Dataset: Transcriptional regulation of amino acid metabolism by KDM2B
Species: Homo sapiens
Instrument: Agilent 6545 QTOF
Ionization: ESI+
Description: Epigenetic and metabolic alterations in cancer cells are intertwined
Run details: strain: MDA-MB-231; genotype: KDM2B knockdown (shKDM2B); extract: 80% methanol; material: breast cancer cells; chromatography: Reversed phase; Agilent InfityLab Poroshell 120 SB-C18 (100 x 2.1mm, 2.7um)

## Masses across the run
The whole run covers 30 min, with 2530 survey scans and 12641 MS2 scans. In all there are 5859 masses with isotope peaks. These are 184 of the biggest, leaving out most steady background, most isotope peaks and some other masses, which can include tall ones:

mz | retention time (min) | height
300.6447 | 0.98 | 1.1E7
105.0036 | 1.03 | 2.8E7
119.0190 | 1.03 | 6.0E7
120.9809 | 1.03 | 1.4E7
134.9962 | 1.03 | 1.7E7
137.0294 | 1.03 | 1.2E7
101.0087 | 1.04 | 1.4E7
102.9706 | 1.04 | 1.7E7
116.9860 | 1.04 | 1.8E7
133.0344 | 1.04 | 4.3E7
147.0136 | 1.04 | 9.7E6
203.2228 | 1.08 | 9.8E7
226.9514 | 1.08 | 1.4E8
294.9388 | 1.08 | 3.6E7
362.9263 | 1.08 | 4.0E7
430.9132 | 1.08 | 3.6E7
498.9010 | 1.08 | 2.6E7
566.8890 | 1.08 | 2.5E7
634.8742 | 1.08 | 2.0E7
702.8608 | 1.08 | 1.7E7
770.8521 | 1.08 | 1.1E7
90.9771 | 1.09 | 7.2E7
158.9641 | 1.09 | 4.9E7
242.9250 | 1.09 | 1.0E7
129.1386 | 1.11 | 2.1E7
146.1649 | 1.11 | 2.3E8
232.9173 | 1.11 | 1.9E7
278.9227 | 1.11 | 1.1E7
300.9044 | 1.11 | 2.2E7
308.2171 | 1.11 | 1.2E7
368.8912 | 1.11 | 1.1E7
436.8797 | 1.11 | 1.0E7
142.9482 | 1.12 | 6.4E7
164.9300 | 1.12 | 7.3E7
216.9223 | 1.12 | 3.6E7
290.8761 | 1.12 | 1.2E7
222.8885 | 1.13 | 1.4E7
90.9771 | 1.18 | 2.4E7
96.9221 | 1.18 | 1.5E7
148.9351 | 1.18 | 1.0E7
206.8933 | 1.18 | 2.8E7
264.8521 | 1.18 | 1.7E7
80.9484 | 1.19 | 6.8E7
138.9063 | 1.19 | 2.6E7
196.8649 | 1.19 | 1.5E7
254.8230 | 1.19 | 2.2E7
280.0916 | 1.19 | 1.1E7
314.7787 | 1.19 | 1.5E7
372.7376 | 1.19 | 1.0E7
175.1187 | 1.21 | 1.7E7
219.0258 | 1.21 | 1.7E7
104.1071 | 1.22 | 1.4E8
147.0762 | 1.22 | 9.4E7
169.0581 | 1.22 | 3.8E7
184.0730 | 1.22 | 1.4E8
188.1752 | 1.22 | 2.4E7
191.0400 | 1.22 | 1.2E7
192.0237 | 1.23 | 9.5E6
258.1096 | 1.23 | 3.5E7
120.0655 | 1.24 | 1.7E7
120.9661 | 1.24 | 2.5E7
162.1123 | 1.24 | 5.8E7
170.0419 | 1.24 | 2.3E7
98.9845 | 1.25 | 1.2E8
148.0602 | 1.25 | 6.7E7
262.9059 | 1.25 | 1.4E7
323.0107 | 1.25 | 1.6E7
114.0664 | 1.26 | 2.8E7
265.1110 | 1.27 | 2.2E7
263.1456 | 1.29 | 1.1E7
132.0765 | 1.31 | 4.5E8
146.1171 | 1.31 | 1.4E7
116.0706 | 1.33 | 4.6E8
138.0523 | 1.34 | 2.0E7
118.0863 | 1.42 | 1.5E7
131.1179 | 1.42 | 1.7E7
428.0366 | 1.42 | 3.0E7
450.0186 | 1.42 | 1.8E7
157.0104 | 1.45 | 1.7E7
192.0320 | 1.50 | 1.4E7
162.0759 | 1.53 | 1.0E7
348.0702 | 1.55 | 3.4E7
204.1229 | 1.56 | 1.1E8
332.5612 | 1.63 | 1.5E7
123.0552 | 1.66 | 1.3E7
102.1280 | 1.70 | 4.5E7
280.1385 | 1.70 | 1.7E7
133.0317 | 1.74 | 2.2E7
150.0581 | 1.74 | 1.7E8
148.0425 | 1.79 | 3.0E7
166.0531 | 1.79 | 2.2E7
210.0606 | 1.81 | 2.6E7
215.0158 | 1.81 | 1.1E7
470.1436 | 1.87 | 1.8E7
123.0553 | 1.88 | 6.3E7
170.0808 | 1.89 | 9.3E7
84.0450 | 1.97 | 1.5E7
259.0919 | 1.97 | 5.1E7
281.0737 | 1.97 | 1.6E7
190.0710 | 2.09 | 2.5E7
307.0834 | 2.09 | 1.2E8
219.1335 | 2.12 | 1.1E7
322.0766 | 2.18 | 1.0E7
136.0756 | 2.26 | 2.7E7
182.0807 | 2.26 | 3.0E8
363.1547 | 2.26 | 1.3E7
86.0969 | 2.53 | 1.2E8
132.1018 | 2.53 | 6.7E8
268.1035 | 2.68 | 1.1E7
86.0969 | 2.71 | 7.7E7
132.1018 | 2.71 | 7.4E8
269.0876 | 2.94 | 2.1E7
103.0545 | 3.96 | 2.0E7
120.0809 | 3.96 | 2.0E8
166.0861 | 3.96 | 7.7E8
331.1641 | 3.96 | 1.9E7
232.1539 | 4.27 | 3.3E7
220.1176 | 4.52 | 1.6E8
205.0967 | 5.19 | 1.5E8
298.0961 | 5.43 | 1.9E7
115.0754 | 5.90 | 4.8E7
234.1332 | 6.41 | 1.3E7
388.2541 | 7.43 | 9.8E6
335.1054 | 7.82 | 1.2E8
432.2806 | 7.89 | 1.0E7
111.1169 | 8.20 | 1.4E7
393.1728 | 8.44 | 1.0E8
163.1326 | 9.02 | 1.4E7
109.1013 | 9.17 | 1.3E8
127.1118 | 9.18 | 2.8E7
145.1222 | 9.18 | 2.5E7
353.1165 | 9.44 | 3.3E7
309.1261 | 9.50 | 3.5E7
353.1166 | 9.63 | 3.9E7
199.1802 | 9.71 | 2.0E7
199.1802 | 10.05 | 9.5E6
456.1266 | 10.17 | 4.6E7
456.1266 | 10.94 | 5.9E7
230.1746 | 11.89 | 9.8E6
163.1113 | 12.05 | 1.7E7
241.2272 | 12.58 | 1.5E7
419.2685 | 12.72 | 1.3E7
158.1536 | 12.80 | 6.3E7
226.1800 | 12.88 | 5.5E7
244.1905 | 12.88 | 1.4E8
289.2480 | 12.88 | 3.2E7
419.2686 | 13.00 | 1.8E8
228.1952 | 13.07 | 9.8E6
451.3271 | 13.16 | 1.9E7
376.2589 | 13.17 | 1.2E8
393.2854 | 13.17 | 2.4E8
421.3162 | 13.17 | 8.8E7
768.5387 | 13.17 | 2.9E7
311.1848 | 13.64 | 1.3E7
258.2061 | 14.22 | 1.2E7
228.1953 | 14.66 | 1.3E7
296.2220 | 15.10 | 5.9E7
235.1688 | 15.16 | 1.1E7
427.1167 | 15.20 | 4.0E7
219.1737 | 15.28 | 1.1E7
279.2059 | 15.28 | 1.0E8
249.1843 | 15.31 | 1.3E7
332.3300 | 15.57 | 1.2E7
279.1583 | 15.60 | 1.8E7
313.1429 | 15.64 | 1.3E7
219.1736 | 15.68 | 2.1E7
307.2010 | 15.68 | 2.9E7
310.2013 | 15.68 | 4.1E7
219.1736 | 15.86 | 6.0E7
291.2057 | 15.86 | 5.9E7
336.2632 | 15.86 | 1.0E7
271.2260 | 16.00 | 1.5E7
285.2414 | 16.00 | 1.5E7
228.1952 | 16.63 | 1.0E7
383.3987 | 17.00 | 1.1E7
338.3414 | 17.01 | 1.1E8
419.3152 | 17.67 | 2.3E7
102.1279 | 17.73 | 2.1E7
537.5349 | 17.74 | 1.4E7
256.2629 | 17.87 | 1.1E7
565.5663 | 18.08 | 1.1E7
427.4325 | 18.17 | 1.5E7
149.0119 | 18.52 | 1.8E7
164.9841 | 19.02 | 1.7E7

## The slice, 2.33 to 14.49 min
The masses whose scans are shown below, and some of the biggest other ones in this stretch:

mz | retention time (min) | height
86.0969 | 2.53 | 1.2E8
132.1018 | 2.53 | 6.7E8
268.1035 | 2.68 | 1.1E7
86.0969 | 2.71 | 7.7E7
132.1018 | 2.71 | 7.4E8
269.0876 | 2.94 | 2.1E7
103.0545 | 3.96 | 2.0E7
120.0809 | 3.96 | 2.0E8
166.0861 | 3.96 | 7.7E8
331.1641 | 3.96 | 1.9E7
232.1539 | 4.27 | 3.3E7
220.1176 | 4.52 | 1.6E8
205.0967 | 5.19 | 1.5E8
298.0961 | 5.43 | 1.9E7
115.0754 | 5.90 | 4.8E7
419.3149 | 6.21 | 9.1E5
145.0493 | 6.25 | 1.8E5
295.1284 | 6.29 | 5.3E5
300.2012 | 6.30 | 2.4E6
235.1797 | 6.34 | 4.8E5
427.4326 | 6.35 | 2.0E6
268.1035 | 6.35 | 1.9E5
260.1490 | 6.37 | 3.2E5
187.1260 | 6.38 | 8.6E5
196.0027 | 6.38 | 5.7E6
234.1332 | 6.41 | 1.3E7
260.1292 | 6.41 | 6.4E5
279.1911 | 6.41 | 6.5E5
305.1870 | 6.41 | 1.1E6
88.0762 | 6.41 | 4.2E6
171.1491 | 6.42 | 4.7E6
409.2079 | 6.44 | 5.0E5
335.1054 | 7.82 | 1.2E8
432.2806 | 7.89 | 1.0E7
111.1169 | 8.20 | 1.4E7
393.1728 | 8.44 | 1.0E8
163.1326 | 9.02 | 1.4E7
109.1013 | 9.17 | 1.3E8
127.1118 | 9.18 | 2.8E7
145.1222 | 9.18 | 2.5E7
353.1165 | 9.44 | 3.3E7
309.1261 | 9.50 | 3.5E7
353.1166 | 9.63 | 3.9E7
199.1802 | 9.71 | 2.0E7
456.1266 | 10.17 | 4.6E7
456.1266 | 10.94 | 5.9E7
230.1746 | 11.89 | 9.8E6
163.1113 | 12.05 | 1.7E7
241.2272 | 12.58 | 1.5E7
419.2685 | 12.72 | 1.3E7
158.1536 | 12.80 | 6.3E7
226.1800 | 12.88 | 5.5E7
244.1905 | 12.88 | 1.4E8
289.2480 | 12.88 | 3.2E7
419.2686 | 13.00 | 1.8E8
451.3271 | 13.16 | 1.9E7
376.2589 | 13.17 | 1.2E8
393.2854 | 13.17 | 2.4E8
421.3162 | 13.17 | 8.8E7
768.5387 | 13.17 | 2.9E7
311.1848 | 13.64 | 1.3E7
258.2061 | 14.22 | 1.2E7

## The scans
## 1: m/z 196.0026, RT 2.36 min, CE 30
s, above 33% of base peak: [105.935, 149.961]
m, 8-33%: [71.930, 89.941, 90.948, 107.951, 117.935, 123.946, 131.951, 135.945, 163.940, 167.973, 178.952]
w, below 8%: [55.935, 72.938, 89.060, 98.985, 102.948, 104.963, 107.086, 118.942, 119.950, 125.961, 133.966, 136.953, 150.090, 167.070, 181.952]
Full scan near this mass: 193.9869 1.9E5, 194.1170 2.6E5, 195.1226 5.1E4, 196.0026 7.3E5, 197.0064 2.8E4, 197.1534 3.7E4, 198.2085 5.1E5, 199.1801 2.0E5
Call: Reads as inorganic or metal-containing ion.

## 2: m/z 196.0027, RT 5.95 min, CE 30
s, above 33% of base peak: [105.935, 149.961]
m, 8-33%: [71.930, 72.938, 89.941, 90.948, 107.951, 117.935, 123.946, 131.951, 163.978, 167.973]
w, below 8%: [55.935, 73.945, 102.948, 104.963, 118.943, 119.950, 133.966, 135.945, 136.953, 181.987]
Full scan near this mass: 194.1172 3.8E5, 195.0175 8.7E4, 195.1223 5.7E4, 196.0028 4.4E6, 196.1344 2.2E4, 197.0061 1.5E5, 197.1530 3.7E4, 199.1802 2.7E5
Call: Reads as inorganic or metal-containing ion.

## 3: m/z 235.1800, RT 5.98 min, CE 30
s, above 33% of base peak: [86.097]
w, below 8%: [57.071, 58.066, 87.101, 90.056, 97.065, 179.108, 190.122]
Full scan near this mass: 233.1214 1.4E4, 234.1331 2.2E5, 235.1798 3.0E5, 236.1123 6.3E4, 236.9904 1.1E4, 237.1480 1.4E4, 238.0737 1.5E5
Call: Likely formula C14H22N2O ([M+H]+, ion C14H23N2O+). A better scan would help confirm this.
Peak formulas, by exact mass:
  86.097 = C5H12N+

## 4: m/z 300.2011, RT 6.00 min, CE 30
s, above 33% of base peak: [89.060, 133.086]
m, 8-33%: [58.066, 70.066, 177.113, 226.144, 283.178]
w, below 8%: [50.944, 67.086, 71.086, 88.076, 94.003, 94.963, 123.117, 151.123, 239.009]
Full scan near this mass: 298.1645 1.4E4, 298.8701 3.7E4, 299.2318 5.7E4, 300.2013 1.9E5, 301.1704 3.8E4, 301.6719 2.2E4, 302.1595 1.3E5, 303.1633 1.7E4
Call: Likely Hexaethylene glycol, OCCOCCOCCOCCOCCOCCO (C12H26O7, [M+NH4]+). Likely class: Organooxygen compounds.
Structure candidates for C12H26O7 [M+NH4]+, most likely first:
  Hexaethylene glycol, OCCOCCOCCOCCOCCOCCO: 84%
  none of these: 16%
Peak formulas, by exact mass:
  71.086 = C5H11+
  89.060 = C4H9O2+
  123.117 = C9H15+
  133.086 = C6H13O3+

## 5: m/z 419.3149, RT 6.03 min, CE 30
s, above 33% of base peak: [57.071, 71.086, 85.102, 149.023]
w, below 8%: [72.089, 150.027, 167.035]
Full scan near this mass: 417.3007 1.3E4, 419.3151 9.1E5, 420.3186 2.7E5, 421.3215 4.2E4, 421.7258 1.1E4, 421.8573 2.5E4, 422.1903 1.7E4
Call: Low-mass fragments fit 85.102 C6H13+, 71.086 C5H11+. No formula scored well. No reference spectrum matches.

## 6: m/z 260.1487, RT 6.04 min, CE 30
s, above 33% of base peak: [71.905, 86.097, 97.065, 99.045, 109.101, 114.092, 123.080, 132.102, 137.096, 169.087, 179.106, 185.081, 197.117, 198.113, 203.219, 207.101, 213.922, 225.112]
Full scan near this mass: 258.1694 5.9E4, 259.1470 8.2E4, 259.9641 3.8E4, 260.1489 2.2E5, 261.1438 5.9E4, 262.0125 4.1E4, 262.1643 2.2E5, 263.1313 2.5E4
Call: Ion formula probably C12H22NO5+.
Peak formulas, by exact mass:
  86.097 = C5H12N+
  97.065 = C6H9O+
  99.045 = C5H7O2+
  109.101 = C8H13+
  114.092 = C6H12NO+
  123.080 = C8H11O+
  132.102 = C6H14NO2+
  137.096 = C9H13O+
  169.087 = C9H13O3+ loss of C3H9NO2
  185.081 = C9H13O4+ loss of C3H9NO
  197.117 = C11H17O3+ loss of CH5NO2
  198.113 = C10H16NO3+ loss of C2H6O2
  207.101 = C12H15O3+ loss of 2 H2O + NH3
  225.112 = C12H17O4+ loss of H2O + NH3

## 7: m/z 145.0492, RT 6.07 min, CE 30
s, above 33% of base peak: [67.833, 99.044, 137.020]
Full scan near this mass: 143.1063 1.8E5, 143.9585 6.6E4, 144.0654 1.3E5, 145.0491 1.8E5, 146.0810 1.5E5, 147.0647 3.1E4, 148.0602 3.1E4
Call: Composition C6H9O4+; not identified further. A better scan would help confirm this.

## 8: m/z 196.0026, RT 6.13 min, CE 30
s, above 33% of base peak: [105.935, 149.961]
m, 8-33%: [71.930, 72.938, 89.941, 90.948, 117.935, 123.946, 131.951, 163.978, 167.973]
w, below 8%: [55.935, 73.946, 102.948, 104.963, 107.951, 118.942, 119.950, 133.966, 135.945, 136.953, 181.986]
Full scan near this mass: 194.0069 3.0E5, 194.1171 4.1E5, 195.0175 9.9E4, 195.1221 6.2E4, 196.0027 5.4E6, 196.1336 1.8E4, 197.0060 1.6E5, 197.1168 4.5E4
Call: Reads as inorganic or metal-containing ion.

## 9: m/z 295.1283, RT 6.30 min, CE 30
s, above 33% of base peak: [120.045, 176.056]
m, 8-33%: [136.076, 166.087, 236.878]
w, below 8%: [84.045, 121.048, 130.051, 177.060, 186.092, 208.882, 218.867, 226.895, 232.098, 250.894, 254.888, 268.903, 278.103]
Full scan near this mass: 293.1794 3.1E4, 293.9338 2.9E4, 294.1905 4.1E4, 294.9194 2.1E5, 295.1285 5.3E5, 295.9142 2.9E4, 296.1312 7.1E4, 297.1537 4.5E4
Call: Likely formula C14H18N2O5 ([M+H]+, ion C14H19N2O5+). Likely class: Carboxylic acids and derivatives.
Structure candidates for C14H18N2O5 [M+H]+, most likely first:
  Glutamylphenylalanine, NC(CCC(=O)NC(Cc1ccccc1)C(=O)O)C(=O)O: 36%
  none of these: 64%
Peak formulas, by exact mass:
  120.045 = C7H6NO+
  136.076 = C8H10NO+
  166.087 = C9H12NO2+
  176.056 = C6H10NO5+

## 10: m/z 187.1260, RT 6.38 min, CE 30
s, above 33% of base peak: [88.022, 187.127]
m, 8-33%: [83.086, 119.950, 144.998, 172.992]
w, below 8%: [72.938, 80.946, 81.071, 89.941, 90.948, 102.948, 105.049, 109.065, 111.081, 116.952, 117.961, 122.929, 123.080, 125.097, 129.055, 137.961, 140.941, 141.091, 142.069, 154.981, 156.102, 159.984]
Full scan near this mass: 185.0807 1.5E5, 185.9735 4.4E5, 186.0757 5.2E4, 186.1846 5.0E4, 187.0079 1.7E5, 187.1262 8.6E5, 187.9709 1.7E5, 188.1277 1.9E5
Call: Likely formula C9H18N2S ([M+H]+, ion C9H19N2S+).
Structure candidates for C9H18N2S [M+H]+, most likely first:
  3-cyclohexyl-1,1-dimethylthiourea, CN(C)C(=S)NC1CCCCC1: 45%
  none of these: 55%
Peak formulas, by exact mass:
  81.071 = C6H9+
  83.086 = C6H11+
  88.022 = C3H6NS+ loss of C6H13N
  142.069 = C7H12NS+ loss of C2H7N
  187.127 = precursor

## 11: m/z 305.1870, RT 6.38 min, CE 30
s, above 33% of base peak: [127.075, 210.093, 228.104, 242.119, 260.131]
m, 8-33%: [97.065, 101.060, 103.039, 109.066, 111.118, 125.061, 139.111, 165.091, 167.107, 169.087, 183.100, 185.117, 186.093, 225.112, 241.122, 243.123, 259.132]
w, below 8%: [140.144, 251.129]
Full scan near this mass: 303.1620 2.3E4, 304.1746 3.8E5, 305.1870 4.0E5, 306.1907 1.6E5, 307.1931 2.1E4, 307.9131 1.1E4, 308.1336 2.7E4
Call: Precursor loses C2H7N to 260.131. Low-mass fragments fit 169.087 C9H13O3+, 140.144 C9H18N+, 127.075 C7H11O2+, 111.118 C8H15+, 109.066 C7H9O+, 103.039 C4H7O3+, 101.060 C5H9O2+, 97.065 C6H9O+. No formula scored well. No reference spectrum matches.

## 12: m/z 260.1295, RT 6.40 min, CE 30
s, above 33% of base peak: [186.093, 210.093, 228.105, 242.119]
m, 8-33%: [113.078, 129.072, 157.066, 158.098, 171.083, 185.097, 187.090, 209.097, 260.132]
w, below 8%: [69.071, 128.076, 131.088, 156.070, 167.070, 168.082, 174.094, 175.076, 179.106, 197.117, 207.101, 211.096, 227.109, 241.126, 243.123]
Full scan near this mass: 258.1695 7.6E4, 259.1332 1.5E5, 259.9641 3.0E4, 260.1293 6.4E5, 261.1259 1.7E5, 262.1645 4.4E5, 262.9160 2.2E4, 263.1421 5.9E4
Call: Probably not a sample metabolite as such: calcium adduct ion, CaC11H24O4+.

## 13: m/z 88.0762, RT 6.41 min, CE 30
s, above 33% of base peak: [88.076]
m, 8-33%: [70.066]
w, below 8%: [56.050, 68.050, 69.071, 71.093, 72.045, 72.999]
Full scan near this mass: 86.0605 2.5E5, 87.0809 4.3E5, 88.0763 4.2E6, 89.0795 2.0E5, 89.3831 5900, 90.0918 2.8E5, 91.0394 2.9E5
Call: Precursor loses H2O to 70.066. No formula scored well. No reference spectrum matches.

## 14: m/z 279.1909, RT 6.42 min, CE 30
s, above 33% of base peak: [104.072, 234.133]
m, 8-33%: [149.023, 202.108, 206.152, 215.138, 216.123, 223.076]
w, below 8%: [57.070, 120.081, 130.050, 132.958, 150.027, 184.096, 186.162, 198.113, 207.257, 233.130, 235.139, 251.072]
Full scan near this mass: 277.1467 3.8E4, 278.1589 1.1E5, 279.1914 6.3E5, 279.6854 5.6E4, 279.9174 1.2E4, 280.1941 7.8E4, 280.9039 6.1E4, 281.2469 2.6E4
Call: Likely formula C12H23NO5 ([M+NH4]+, ion C12H27N2O5+).
Peak formulas, by exact mass:
  57.070 = C4H9+
  104.072 = C4H10NO2+
  120.081 = C8H10N+
  202.108 = C9H16NO4+
  216.123 = C10H18NO4+

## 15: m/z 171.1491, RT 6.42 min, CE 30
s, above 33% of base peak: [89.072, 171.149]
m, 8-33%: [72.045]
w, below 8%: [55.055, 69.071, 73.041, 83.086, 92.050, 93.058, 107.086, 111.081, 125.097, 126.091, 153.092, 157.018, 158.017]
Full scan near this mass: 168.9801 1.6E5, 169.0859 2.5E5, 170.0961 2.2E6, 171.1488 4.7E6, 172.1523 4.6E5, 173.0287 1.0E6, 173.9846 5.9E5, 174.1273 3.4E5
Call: [M+H]+ of C9H18N2O; best candidate, uncertain: 3-Cyclohexyl-1,1-dimethylurea, CN(C)C(=O)NC1CCCCC1.
Structure candidates for C9H18N2O [M+H]+, most likely first:
  3-Cyclohexyl-1,1-dimethylurea, CN(C)C(=O)NC1CCCCC1: 65%
  none of these: 35%
Peak formulas, by exact mass:
  72.045 = C3H6NO+ loss of C6H13N
  83.086 = C6H11+ loss of C3H8N2O
  89.072 = C3H9N2O+ loss of C6H10
  111.081 = C7H11O+ loss of C2H8N2
  125.097 = C8H13O+ loss of CH6N2
  171.149 = precursor

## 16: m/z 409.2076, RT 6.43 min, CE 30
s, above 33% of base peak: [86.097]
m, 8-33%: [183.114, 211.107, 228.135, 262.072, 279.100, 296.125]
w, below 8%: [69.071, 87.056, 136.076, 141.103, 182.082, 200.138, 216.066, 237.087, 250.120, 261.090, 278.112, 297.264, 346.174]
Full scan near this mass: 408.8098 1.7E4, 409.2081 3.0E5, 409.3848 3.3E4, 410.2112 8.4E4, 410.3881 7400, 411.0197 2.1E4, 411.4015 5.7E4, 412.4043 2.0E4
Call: Tentatively Ile-Asn-Tyr, CCC(C)C(N)C(=O)NC(CC(N)=O)C(=O)NC(Cc1ccc(O)cc1)C(=O)O or a related isomer (C19H28N4O6, [M+H]+). Likely class: Polypeptides.
Structure candidates for C19H28N4O6 [M+H]+, most likely first:
  Ile-Asn-Tyr, CCC(C)C(N)C(=O)NC(CC(N)=O)C(=O)NC(Cc1ccc(O)cc1)C(=O)O: 16%
  Leu-Asn-Tyr, CC(C)CC(N)C(=O)NC(CC(N)=O)C(=O)NC(Cc1ccc(O)cc1)C(=O)O: 14%
  none of these: 70%
Peak formulas, by exact mass:
  86.097 = C5H12N+
  136.076 = C8H10NO+
  182.082 = C9H12NO3+
  183.114 = C9H15N2O2+
  228.135 = C10H18N3O3+
  250.120 = C12H16N3O3+
  262.072 = C13H12NO5+
  279.100 = C16H13N3O2+•
  296.125 = C13H18N3O5+

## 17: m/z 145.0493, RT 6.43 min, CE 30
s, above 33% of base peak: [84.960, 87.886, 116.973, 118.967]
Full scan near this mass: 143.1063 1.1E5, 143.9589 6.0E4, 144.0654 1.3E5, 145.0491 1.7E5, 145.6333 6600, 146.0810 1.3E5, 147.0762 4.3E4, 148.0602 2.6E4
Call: Ion formula probably C6H9O4+. May be an in-source fragment. Much of the strong signal is not assigned to this ion.

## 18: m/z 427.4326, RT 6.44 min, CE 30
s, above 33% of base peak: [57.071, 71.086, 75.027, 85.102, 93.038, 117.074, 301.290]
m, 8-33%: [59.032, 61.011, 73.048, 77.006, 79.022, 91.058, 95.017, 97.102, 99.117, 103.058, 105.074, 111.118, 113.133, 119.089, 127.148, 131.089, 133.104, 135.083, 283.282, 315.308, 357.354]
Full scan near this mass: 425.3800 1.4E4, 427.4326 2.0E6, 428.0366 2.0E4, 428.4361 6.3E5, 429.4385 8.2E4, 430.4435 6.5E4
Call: Low-mass fragments fit 113.133 C8H17+, 111.118 C8H15+, 99.117 C7H15+, 97.102 C7H13+, 85.102 C6H13+, 71.086 C5H11+. No formula scored well. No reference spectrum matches.

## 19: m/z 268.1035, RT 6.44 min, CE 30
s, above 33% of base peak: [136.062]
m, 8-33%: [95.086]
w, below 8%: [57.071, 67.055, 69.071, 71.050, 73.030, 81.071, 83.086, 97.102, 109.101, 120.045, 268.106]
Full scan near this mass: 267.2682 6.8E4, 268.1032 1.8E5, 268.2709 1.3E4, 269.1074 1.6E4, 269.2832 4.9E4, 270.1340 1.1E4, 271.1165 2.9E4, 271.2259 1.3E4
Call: Likely Adenosine, Nc1ncnc2c1ncn2C1OC(CO)C(O)C1O or a close isomer (C10H13N5O4, [M+H]+). Likely class: Purine nucleosides.
Structure candidates for C10H13N5O4 [M+H]+, most likely first:
  Adenosine, Nc1ncnc2c1ncn2C1OC(CO)C(O)C1O: 40%
  none of these: 60%
Peak formulas, by exact mass:
  57.071 = C4H9+
  81.071 = C6H9+
  95.086 = C7H11+
  136.062 = C5H6N5+
  268.106 = precursor

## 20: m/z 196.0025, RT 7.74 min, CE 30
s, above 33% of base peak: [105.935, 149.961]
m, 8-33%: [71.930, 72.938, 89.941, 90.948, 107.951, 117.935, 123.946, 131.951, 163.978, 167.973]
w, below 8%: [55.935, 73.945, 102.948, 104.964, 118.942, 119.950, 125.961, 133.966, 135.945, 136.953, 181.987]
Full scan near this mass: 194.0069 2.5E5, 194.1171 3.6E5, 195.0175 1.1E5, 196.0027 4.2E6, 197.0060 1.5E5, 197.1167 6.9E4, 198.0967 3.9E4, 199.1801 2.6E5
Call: Reads as inorganic or metal-containing ion.

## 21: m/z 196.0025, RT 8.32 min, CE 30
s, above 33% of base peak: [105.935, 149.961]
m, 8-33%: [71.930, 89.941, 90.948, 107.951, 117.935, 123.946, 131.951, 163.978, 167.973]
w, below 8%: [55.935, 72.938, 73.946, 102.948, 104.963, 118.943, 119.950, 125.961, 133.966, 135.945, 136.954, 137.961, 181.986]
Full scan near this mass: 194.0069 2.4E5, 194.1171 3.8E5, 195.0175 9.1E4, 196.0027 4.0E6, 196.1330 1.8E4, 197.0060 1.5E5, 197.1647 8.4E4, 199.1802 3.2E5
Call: Reads as inorganic or metal-containing ion.

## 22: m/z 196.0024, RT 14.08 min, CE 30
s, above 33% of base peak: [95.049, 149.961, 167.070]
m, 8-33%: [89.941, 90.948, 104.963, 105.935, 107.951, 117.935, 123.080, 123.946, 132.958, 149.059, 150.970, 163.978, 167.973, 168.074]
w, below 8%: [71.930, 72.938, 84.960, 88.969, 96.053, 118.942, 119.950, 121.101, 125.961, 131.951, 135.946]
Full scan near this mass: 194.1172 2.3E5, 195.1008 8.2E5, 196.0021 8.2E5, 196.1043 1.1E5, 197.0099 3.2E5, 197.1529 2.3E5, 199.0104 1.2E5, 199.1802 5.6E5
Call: Reads as inorganic or metal-containing ion.

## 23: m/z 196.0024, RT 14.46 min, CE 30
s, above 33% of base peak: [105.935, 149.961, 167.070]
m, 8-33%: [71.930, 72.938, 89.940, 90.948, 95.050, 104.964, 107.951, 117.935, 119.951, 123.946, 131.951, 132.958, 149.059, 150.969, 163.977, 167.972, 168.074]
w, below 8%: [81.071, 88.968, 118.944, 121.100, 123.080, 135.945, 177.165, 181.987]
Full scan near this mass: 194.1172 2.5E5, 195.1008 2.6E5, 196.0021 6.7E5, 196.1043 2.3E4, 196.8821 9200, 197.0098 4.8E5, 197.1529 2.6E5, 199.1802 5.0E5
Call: Reads as inorganic or metal-containing ion.

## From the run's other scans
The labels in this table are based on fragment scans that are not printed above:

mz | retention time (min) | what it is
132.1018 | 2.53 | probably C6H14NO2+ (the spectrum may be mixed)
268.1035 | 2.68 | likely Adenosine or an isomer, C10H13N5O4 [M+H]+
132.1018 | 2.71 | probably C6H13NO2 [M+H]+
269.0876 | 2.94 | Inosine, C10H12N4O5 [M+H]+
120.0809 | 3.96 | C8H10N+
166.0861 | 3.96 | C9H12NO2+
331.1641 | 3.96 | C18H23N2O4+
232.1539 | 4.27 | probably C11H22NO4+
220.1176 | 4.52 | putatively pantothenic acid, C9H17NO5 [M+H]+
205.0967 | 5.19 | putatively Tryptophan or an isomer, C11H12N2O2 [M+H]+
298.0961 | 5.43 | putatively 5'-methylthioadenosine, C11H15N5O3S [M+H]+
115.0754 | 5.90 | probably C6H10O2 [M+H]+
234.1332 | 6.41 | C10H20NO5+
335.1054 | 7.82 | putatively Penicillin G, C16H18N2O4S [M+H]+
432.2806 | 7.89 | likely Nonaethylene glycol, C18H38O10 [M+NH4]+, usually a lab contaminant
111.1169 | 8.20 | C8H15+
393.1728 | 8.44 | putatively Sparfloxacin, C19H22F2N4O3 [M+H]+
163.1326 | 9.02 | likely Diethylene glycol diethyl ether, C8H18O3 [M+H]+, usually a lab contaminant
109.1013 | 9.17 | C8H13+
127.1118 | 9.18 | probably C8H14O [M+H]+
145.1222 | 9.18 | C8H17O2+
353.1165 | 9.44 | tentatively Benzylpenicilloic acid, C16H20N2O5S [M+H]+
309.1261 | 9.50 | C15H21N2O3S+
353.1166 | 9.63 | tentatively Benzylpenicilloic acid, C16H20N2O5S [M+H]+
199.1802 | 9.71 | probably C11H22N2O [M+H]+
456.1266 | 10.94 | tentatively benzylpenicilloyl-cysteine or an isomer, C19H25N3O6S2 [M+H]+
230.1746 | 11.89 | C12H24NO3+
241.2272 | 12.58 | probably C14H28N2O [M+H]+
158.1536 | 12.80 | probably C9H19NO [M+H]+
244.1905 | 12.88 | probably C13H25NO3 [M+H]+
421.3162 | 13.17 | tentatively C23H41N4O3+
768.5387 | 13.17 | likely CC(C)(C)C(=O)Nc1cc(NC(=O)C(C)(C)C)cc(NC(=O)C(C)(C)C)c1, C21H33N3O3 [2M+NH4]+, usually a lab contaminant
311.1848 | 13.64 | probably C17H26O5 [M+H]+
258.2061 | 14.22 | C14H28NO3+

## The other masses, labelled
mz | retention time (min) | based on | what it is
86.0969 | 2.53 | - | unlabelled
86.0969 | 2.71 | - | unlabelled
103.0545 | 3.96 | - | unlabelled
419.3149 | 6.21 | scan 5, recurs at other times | unlabelled (perhaps background, or a peak's tail)
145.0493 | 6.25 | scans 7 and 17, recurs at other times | probably C6H9O4+ (perhaps background, or a peak's tail)
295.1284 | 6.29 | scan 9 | probably C14H18N2O5 [M+H]+
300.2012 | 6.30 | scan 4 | likely Hexaethylene glycol, C12H26O7 [M+NH4]+, usually a lab contaminant
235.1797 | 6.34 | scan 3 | probably C14H22N2O [M+H]+
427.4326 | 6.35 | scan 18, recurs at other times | unlabelled (perhaps background, or a peak's tail)
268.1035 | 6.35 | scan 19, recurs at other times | likely Adenosine or an isomer, C10H13N5O4 [M+H]+ (perhaps background, or a peak's tail)
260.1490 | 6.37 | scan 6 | tentatively C12H22NO5+
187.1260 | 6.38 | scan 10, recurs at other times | probably C9H18N2S [M+H]+ (perhaps background, or a peak's tail)
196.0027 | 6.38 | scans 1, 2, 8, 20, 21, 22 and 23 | probably an inorganic or metal-containing ion
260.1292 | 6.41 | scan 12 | probably a calcium adduct ion
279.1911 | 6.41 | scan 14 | probably C12H23NO5 [M+NH4]+
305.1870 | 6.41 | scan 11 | unlabelled
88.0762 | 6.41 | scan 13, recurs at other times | unlabelled (perhaps background, or a peak's tail)
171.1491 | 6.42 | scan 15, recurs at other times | tentatively 3-Cyclohexyl-1,1-dimethylurea, C9H18N2O [M+H]+ (perhaps background, or a peak's tail)
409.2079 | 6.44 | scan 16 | tentatively Ile-Asn-Tyr or an isomer, C19H28N4O6 [M+H]+
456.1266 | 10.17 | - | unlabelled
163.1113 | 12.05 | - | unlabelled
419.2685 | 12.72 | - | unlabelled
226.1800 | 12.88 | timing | probably [M+H-H2O]+ of the molecule that gives 244.1905 (C13H25NO3)
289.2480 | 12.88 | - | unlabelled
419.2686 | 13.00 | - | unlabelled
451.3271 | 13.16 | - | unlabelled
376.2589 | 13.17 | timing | probably [M+H]+ of the molecule that gives 768.5387 (C21H33N3O3), usually a lab contaminant
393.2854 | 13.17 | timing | probably [M+NH4]+ of the molecule that gives 768.5387 (C21H33N3O3), usually a lab contaminant

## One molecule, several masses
- At 12.88 min, 2 masses probably come from one molecule, C13H25NO3: 244.1905 [M+H]+ and 226.1800 [M+H-H2O]+.
- At 13.17 min, 3 masses probably come from one molecule, likely CC(C)(C)C(=O)Nc1cc(NC(=O)C(C)(C)C)cc(NC(=O)C(C)(C)C)c1 (C21H33N3O3), usually a lab contaminant: 768.5387 [2M+NH4]+, 376.2589 [M+H]+ and 393.2854 [M+NH4]+.